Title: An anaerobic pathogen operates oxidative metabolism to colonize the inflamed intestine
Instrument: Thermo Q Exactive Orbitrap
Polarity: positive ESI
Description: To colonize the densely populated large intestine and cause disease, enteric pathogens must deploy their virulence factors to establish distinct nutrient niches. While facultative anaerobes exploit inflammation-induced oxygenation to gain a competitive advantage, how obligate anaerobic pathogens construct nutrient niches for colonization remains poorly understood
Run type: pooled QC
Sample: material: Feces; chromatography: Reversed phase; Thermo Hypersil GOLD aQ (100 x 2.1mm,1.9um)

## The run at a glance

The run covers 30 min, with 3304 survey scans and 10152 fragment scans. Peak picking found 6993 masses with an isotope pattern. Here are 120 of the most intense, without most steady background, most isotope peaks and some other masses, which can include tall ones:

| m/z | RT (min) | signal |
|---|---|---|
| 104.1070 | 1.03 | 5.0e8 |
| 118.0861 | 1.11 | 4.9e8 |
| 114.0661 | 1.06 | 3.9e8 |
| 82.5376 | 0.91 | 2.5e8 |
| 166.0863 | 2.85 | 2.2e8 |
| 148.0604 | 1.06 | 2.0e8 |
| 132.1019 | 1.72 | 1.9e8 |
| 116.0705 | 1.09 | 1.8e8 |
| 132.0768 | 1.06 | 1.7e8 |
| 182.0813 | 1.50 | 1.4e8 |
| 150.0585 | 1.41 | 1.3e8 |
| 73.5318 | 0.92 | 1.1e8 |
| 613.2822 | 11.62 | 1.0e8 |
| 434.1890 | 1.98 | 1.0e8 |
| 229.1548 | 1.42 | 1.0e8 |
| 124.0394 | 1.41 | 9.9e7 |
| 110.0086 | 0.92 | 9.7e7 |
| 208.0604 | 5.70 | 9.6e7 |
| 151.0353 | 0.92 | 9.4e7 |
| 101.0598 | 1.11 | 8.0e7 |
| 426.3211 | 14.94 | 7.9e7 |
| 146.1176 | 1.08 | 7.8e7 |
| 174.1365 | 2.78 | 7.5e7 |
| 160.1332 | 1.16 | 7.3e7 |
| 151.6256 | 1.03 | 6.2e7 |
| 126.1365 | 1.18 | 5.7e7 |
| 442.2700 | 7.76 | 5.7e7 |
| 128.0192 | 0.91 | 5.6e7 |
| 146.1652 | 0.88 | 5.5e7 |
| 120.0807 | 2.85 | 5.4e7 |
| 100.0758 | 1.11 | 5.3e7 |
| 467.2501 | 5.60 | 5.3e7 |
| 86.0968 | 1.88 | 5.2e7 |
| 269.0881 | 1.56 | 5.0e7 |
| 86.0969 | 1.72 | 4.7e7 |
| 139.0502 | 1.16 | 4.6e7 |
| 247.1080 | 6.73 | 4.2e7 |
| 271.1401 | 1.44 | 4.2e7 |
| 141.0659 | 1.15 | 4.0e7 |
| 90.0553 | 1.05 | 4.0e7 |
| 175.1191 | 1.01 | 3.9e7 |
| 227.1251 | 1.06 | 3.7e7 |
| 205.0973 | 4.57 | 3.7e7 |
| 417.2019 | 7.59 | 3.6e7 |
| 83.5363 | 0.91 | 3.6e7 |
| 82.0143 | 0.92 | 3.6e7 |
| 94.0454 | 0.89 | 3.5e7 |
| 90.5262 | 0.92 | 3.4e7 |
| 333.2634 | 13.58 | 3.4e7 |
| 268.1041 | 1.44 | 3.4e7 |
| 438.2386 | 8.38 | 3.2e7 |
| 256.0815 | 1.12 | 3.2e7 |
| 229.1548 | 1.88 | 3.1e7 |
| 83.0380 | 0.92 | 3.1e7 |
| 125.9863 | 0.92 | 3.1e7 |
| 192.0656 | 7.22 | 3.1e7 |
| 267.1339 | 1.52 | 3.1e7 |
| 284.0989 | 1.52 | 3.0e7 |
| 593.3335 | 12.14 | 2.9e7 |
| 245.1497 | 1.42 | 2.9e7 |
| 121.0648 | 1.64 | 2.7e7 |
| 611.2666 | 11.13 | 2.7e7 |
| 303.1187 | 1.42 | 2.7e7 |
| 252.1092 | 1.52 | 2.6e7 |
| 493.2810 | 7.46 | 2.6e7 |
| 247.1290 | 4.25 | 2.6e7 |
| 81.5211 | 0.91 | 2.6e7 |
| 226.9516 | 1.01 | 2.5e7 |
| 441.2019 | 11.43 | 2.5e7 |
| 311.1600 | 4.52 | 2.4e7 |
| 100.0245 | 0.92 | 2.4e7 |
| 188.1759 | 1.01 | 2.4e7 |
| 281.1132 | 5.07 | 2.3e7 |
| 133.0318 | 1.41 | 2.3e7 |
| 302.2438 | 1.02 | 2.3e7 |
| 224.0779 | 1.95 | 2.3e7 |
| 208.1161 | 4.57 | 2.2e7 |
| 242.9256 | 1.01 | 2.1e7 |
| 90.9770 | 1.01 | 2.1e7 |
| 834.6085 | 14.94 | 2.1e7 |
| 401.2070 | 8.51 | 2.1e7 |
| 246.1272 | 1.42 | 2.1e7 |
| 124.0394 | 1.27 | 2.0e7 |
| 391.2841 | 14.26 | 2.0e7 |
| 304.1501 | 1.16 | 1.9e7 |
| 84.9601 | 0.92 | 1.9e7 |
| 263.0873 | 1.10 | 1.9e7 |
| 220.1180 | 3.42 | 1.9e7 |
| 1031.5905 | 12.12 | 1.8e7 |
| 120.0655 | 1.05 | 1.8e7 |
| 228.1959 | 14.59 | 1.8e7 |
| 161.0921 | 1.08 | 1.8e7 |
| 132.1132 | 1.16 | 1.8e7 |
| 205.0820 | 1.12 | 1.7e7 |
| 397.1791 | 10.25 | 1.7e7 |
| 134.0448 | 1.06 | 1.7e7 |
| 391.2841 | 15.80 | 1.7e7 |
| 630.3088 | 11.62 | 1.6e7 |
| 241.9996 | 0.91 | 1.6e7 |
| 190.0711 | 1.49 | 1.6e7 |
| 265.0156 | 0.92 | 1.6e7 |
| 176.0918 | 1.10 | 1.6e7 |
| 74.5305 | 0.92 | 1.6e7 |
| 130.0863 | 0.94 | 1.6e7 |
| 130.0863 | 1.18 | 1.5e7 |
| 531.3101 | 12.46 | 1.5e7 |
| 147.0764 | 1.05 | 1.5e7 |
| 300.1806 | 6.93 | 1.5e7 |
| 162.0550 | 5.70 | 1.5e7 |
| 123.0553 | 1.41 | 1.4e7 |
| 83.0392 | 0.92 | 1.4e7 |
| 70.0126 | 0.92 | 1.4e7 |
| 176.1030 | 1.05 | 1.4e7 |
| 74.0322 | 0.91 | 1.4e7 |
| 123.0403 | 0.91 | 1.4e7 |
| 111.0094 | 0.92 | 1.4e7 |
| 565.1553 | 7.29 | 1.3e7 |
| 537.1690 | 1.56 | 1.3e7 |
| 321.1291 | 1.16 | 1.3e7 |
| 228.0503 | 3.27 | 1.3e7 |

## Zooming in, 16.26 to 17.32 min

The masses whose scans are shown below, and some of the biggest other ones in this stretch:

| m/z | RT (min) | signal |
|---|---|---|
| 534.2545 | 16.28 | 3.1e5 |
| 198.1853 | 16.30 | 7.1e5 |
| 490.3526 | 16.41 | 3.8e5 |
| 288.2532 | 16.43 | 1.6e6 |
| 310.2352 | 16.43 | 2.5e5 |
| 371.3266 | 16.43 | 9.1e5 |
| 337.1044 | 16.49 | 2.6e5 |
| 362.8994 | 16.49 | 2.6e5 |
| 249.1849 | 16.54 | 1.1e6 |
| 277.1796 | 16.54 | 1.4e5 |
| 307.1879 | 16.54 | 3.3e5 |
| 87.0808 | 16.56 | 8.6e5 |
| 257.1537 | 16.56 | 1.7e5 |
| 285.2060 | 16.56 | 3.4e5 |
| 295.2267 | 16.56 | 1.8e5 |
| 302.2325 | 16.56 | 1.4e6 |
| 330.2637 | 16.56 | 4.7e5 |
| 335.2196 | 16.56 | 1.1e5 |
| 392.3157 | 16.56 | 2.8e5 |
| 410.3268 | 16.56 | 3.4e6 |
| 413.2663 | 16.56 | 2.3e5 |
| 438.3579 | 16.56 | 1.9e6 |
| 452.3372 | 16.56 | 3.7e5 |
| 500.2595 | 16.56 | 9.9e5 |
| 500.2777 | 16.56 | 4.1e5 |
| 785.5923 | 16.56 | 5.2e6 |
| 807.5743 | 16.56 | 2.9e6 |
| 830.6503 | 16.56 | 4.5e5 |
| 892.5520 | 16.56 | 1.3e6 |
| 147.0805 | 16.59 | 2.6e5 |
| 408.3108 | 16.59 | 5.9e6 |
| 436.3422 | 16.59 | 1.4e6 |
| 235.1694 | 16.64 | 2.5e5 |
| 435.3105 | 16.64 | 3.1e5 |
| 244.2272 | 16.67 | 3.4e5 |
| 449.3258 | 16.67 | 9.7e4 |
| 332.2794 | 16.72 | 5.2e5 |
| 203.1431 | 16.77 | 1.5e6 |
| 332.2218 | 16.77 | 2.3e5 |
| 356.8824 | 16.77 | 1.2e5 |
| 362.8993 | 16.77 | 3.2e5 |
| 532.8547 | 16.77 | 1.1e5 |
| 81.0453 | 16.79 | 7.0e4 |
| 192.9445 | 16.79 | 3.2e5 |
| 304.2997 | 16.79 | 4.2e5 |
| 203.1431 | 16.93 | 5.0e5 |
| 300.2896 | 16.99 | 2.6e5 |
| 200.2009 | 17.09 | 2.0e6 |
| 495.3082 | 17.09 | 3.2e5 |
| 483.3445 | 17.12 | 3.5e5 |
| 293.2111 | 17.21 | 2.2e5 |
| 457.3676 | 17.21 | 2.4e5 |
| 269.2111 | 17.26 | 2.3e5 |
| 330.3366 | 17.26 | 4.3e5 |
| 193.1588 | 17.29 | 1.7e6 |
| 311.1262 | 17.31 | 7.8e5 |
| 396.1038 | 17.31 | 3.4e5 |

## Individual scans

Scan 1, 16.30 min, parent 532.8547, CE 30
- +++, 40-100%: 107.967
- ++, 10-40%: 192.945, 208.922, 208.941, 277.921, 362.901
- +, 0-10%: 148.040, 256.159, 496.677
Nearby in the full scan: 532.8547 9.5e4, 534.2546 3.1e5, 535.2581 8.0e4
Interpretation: Likely inorganic or metal-containing ion. Confidence 0.80.

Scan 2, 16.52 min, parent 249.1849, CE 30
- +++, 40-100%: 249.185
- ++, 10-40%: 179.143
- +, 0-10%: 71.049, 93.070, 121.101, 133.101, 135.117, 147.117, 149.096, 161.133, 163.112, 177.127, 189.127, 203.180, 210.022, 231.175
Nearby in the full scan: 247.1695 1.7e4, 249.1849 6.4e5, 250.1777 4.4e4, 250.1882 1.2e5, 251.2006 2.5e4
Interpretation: Composition C16H25O2+; not identified further. Confidence 0.99.
Peak assignments:
- 71.049 C4H7O+
- 93.070 C7H9+
- 121.101 C9H13+
- 133.101 C10H13+
- 135.117 C10H15+
- 147.117 C11H15+
- 149.096 C10H13O+
- 161.133 C12H17+ (loss of C4H8O2)
- 163.112 C11H15O+ (loss of C5H10O)
- 177.127 C12H17O+ (loss of C4H8O)
- 179.143 C12H19O+ (loss of C4H6O)
- 189.127 C13H17O+ (loss of C3H8O)
- 203.180 C15H23+ (loss of CH2O2)
- 231.175 C16H23O+ (loss of H2O)
- 249.185 C16H25O2+ (precursor)

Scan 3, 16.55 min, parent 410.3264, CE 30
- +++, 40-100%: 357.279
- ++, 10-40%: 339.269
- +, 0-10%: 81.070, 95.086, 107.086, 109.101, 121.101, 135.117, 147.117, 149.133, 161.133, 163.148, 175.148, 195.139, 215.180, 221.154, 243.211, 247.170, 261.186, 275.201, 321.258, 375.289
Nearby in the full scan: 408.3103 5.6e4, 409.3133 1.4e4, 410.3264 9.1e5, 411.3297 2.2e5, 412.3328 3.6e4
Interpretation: ChenoDeoxyCholic acid, CC(CCC(=O)O)C1CCC2C3C(O)CC4CC(O)CCC4(C)C3CCC12C or a close isomer (C24H40O4, [M+NH4]+). Confidence 0.95. Likely class: Steroids and steroid derivatives.
Peak assignments:
- 215.180 C16H23+
- 339.269 C24H35O+
- 357.279 C24H37O2+ (loss of 2 H2O + NH3)

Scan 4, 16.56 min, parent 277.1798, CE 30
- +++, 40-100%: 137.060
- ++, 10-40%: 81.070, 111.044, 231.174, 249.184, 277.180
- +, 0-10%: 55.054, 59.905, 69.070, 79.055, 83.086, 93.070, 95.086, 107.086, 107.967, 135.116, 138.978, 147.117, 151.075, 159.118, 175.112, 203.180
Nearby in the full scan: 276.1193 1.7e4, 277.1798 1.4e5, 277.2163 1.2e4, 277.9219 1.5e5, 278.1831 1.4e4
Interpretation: Composition C17H25O3+; not identified further. Confidence 1.00.
Peak assignments:
- 55.054 C4H7+
- 69.070 C5H9+
- 79.055 C6H7+
- 81.070 C6H9+
- 83.086 C6H11+
- 93.070 C7H9+
- 95.086 C7H11+
- 107.086 C8H11+
- 111.044 C6H7O2+
- 135.116 C10H15+
- 137.060 C8H9O2+
- 147.117 C11H15+
- 151.075 C9H11O2+
- 175.112 C12H15O+
- 203.180 C15H23+ (loss of C2H2O3)
- 231.174 C16H23O+ (loss of CH2O2)
- 249.184 C16H25O2+ (loss of CO)
- 277.180 C17H25O3+ (precursor)

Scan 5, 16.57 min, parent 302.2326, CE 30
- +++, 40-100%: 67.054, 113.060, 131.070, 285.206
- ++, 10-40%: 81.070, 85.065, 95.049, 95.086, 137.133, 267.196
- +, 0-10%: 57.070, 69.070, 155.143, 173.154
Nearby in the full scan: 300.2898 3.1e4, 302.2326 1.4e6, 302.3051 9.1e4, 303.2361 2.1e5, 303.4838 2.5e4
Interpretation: Composition C16H32NO4+; not identified further. Confidence 1.00.
Peak assignments:
- 67.054 C5H7+
- 81.070 C6H9+
- 85.065 C5H9O+
- 95.049 C6H7O+
- 95.086 C7H11+
- 113.060 C6H9O2+
- 131.070 C6H11O3+
- 137.133 C10H17+
- 155.143 C10H19O+
- 267.196 C16H27O3+ (loss of H2O + NH3)
- 285.206 C16H29O4+ (loss of NH3)

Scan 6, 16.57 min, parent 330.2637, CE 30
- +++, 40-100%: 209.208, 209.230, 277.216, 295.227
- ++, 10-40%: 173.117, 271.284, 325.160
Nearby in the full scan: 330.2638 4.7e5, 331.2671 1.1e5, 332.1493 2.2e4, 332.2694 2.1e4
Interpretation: Composition C18H36NO4+; not identified further. Confidence 0.93.
Peak assignments:
- 173.117 C9H17O3+
- 277.216 C18H29O2+ (loss of 2 H2O + NH3)
- 295.227 C18H31O3+ (loss of H2O + NH3)

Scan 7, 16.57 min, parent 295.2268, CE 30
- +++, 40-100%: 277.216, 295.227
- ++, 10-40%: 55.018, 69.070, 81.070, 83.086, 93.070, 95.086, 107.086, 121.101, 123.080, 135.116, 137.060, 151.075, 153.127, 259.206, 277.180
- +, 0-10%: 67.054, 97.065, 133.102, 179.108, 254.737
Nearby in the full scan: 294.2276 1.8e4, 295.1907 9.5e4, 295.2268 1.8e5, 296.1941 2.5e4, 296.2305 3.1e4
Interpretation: Composition C18H31O3+; not identified further. Confidence 0.99.
Peak assignments:
- 55.018 C3H3O+
- 67.054 C5H7+
- 69.070 C5H9+
- 81.070 C6H9+
- 83.086 C6H11+
- 93.070 C7H9+
- 95.086 C7H11+
- 97.065 C6H9O+
- 107.086 C8H11+
- 121.101 C9H13+
- 123.080 C8H11O+
- 133.102 C10H13+
- 135.116 C10H15+
- 137.060 C8H9O2+
- 151.075 C9H11O2+
- 153.127 C10H17O+
- 259.206 C18H27O+ (loss of 2 H2O)
- 277.216 C18H29O2+ (loss of H2O)
- 295.227 C18H31O3+ (precursor)

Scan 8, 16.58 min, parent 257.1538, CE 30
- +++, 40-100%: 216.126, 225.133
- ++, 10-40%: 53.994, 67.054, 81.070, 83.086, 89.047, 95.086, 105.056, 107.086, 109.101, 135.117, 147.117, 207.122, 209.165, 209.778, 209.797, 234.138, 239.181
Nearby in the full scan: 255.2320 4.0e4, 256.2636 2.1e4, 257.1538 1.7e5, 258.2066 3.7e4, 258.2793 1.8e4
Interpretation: Small ions: 147.117 C11H15+, 135.117 C10H15+, 109.101 C8H13+, 107.086 C8H11+, 95.086 C7H11+, 81.070 C6H9+, 67.054 C5H7+. Formula: undetermined. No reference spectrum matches.

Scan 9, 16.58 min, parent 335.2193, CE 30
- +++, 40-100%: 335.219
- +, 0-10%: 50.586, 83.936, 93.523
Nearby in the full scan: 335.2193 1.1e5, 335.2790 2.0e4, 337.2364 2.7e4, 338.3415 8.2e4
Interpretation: Composition C18H32NaO4+; not identified further. Another ion of the same compound would help confirm this.

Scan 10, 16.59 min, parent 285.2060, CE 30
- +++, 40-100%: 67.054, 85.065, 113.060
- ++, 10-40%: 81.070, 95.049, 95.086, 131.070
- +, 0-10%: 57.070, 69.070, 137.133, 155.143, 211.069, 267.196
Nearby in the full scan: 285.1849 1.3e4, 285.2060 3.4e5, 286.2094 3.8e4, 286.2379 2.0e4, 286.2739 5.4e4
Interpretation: Elutes with scan 5, and the two masses fit one molecule, C16H28O4, as [M+NH4]+ there and [M+H]+ here. The ion is then C16H29O4+.
Peak assignments:
- 57.070 C4H9+
- 67.054 C5H7+
- 81.070 C6H9+
- 85.065 C5H9O+
- 95.049 C6H7O+
- 95.086 C7H11+
- 113.060 C6H9O2+
- 131.070 C6H11O3+
- 137.133 C10H17+

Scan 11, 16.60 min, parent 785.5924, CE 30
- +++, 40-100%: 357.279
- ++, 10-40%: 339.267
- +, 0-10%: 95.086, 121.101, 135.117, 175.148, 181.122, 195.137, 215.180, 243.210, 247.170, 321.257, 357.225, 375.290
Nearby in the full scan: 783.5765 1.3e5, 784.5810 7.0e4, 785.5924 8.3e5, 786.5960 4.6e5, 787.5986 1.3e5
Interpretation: Appears at about the same time as scan 3, and the two masses fit one molecule, C24H40O4, as [M+NH4]+ there and [2M+H]+ here. That would make the ion C48H81O8+.
Peak assignments:
- 215.180 C16H23+
- 357.279 C24H37O2+
- 375.290 C24H39O3+

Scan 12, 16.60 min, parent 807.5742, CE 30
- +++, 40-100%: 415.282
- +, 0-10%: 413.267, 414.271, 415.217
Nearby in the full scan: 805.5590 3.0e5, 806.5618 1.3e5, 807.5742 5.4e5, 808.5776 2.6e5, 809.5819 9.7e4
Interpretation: Elutes with scan 3, and the two masses fit one molecule, C24H40O4, as [M+NH4]+ there and [2M+Na]+ here. The ion is then C48H80NaO8+.
Peak assignments:
- 415.282 C24H40NaO4+

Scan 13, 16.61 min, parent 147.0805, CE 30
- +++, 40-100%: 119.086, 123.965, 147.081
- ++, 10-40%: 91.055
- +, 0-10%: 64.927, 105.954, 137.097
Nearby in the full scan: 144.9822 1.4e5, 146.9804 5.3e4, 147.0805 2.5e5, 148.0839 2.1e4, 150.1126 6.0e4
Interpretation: Composition C10H11O+; not identified further. Confidence 1.00.
Peak assignments:
- 91.055 C7H7+ (loss of C3H4O)
- 119.086 C9H11+ (loss of CO)
- 147.081 C10H11O+ (precursor)

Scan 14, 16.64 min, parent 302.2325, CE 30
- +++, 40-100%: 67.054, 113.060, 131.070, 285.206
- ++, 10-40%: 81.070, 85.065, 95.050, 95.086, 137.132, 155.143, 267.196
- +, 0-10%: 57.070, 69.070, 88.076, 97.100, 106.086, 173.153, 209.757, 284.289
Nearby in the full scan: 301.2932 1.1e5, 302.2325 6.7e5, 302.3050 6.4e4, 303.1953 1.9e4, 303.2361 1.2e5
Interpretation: Composition C16H32NO4+; not identified further. Confidence 1.00.
Peak assignments:
- 67.054 C5H7+
- 81.070 C6H9+
- 85.065 C5H9O+
- 95.050 C6H7O+
- 95.086 C7H11+
- 113.060 C6H9O2+
- 131.070 C6H11O3+
- 137.132 C10H17+
- 155.143 C10H19O+
- 173.153 C10H21O2+
- 267.196 C16H27O3+ (loss of H2O + NH3)
- 285.206 C16H29O4+ (loss of NH3)

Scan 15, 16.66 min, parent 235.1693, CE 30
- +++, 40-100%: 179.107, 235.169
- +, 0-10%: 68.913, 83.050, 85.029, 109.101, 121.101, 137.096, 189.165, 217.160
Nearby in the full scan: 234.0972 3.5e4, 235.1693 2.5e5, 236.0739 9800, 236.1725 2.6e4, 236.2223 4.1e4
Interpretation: Composition C15H23O2+; not identified further. Confidence 1.00.
Peak assignments:
- 109.101 C8H13+
- 121.101 C9H13+
- 137.096 C9H13O+ (loss of C6H10O)
- 179.107 C11H15O2+ (loss of C4H8)
- 235.169 C15H23O2+ (precursor)

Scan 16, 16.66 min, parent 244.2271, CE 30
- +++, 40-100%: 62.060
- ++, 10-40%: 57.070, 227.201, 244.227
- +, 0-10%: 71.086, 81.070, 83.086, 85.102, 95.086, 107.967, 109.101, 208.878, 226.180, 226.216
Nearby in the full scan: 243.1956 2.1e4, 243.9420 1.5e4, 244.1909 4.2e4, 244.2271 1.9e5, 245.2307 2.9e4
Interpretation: Neutral formula C14H29NO2 ([M+H]+); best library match N-lauroylethanolamine, SMILES CCCCCCCCCCCC(=O)NCCO. Chain isomers are possible.
Peak assignments:
- 57.070 C4H9+
- 62.060 C2H8NO+
- 71.086 C5H11+
- 81.070 C6H9+
- 95.086 C7H11+
- 109.101 C8H13+
- 226.216 C14H28NO+ (loss of H2O)
- 227.201 C14H27O2+ (loss of NH3)
- 244.227 C14H30NO2+ (precursor)

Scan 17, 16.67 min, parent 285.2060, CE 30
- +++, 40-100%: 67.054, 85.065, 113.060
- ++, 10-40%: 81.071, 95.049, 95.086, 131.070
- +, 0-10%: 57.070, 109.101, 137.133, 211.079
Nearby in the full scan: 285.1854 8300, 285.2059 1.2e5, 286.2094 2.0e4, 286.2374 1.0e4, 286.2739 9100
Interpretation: Elutes with scan 5, and the two masses fit one molecule, C16H28O4, as [M+NH4]+ there and [M+H]+ here. That would make the ion C16H29O4+.
Peak assignments:
- 57.070 C4H9+
- 67.054 C5H7+
- 81.071 C6H9+
- 85.065 C5H9O+
- 95.049 C6H7O+
- 95.086 C7H11+
- 109.101 C8H13+
- 113.060 C6H9O2+
- 131.070 C6H11O3+
- 137.133 C10H17+

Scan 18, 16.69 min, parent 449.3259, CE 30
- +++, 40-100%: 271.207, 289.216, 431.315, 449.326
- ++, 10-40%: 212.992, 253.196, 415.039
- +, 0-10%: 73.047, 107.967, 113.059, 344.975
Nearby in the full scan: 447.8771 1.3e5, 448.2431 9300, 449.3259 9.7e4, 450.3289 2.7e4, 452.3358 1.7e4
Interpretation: Ion C27H45O5+, likely [M+H]+ of C27H44O5; structure open. Confidence 0.93.
Peak assignments:
- 113.059 C6H9O2+
- 271.207 C19H27O+
- 289.216 C19H29O2+
- 431.315 C27H43O4+ (loss of H2O)
- 449.326 C27H45O5+ (precursor)

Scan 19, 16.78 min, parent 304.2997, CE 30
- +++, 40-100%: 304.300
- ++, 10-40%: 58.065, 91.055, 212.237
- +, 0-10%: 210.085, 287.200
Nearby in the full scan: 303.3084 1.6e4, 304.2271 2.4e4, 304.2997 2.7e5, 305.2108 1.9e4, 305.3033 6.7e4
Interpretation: Composition C21H38N+; not identified further. Confidence 1.00. Likely class: Benzene and substituted derivatives.
Peak assignments:
- 58.065 C3H8N+
- 91.055 C7H7+
- 212.237 C14H30N+ (loss of C7H8)
- 304.300 C21H38N+ (precursor)

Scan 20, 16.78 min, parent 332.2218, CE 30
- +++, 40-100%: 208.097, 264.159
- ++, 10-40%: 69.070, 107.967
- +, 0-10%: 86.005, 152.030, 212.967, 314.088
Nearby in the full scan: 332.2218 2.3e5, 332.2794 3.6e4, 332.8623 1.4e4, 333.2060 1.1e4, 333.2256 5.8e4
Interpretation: Composition C20H30NO3+; not identified further. Confidence 0.99.
Peak assignments:
- 69.070 C5H9+
- 208.097 C11H14NO3+
- 264.159 C15H22NO3+ (loss of C5H8)

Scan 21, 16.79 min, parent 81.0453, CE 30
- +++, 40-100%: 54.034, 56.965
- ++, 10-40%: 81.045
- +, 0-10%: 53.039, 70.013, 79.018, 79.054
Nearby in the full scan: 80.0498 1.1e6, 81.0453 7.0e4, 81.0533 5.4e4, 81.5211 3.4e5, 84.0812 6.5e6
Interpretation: Mass differences fit HCN to 54.034. Small ions: 54.034 C3H4N+. Formula: undetermined. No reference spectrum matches. The spectrum may be mixed.

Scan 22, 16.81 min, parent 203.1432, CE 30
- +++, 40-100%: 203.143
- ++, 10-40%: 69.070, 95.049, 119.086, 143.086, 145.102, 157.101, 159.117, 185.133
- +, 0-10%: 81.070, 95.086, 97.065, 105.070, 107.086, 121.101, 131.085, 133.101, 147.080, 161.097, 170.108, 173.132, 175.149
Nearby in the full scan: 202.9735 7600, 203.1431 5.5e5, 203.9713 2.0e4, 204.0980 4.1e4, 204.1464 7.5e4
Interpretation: Composition C14H19O+; not identified further. Confidence 1.00.
Peak assignments:
- 69.070 C5H9+
- 81.070 C6H9+
- 95.049 C6H7O+
- 95.086 C7H11+
- 97.065 C6H9O+
- 105.070 C8H9+ (loss of C6H10O)
- 107.086 C8H11+ (loss of C6H8O)
- 119.086 C9H11+ (loss of C5H8O)
- 121.101 C9H13+ (loss of C5H6O)
- 131.085 C10H11+ (loss of C4H8O)
- 133.101 C10H13+ (loss of C4H6O)
- 143.086 C11H11+ (loss of C3H8O)
- 145.102 C11H13+ (loss of C3H6O)
- 147.080 C10H11O+ (loss of C4H8)
- 157.101 C12H13+ (loss of C2H6O)
- 159.117 C12H15+ (loss of C2H4O)
- 161.097 C11H13O+ (loss of C3H6)
- 170.108 C13H14+•
- 173.132 C13H17+ (loss of CH2O)
- 175.149 C13H19+ (loss of CO)
- 185.133 C14H17+ (loss of H2O)
- 203.143 C14H19O+ (precursor)

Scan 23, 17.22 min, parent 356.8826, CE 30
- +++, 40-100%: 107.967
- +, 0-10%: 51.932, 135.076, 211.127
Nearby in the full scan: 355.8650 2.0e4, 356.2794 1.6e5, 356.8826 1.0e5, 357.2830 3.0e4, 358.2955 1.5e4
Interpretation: Likely inorganic or metal-containing ion. Confidence 0.65. The spectrum may be mixed.

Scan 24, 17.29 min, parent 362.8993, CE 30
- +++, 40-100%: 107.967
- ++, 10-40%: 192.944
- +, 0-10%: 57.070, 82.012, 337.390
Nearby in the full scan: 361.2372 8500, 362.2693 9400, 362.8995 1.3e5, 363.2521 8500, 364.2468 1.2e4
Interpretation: Reads as salt cluster ion (N4O12Na5+). Confidence 0.96.

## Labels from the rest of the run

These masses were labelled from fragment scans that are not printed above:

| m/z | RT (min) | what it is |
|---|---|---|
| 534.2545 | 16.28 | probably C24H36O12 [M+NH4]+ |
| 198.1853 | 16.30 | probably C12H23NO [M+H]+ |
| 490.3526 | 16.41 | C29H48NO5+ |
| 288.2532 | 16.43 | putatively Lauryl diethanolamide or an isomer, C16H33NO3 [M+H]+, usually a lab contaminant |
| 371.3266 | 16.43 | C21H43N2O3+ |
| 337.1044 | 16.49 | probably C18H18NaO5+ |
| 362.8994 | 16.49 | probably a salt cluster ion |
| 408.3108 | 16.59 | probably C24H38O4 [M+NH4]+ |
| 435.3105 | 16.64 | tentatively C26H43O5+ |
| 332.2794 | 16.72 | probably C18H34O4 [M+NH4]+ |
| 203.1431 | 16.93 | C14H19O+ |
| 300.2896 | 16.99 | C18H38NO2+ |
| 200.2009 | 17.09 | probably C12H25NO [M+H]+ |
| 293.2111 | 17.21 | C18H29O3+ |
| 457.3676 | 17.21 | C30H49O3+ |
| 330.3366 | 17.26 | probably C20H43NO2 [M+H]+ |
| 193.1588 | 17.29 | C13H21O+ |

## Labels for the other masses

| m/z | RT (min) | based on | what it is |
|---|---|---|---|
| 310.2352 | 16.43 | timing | probably [M+Na]+ of the molecule that gives 288.2532 (putatively Lauryl diethanolamide or an isomer), usually a lab contaminant |
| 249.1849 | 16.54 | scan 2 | C16H25O2+ |
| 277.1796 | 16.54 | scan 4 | C17H25O3+ |
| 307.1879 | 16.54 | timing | probably [M+Na]+ of the molecule that gives 302.2325 (C16H28O4) |
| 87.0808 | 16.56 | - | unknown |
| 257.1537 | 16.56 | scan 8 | unknown |
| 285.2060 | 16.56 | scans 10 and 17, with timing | probably [M+H]+ of the molecule that gives 302.2325 (C16H28O4) |
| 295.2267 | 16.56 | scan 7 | C18H31O3+ |
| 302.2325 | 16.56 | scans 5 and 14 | C16H32NO4+, which with 285.2060 and 307.1879 fits [M+NH4]+ of C16H28O4 |
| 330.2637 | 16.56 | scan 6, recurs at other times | C18H36NO4+ (perhaps background, or a peak's tail) |
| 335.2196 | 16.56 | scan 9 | probably C18H32NaO4+ |
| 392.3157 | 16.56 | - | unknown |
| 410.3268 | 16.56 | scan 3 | ChenoDeoxyCholic acid or an isomer, C24H40O4 [M+NH4]+ |
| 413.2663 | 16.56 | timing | probably [M+Na]+ of the molecule that gives 408.3108 (C24H38O4) |
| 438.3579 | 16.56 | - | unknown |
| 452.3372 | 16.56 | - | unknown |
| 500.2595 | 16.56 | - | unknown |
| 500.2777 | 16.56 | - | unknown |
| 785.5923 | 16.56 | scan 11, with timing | probably [2M+H]+ of the molecule that gives 410.3268 (ChenoDeoxyCholic acid or an isomer) |
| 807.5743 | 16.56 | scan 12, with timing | probably [2M+Na]+ of the molecule that gives 410.3268 (ChenoDeoxyCholic acid or an isomer) |
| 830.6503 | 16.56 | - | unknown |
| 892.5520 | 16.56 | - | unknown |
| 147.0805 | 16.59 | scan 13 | C10H11O+ |
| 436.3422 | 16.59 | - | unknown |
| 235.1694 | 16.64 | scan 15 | C15H23O2+ |
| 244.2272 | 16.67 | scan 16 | putatively N-lauroylethanolamine or an isomer, C14H29NO2 [M+H]+ |
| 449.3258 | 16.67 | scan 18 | probably C27H44O5 [M+H]+ |
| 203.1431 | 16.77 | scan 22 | C14H19O+ |
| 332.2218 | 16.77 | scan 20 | C20H30NO3+ |
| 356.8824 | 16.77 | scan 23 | probably an inorganic or metal-containing ion |
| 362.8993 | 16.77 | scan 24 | probably a salt cluster ion |
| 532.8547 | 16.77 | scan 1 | probably an inorganic or metal-containing ion |
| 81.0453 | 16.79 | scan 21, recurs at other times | unknown (perhaps background, or a peak's tail) |
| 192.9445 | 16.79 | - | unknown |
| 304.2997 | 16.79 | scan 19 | C21H38N+ |
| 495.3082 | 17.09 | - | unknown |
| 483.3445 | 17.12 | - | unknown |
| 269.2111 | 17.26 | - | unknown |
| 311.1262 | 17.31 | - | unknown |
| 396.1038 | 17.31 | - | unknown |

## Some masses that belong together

- At 16.43 min, 2 masses probably come from one molecule, putatively Lauryl diethanolamide or an isomer (C16H33NO3), usually a lab contaminant: 288.2532 [M+H]+ and 310.2352 [M+Na]+.
- At 16.56 min, 3 masses probably come from one molecule, ChenoDeoxyCholic acid or an isomer (C24H40O4): 410.3268 [M+NH4]+, 785.5923 [2M+H]+ and 807.5743 [2M+Na]+.
- At 16.56 min, 3 masses probably come from one molecule, C16H28O4: 302.2325 [M+NH4]+, 285.2060 [M+H]+ and 307.1879 [M+Na]+.
- At 16.59 min, 2 masses probably come from one molecule, C24H38O4: 408.3108 [M+NH4]+ and 413.2663 [M+Na]+.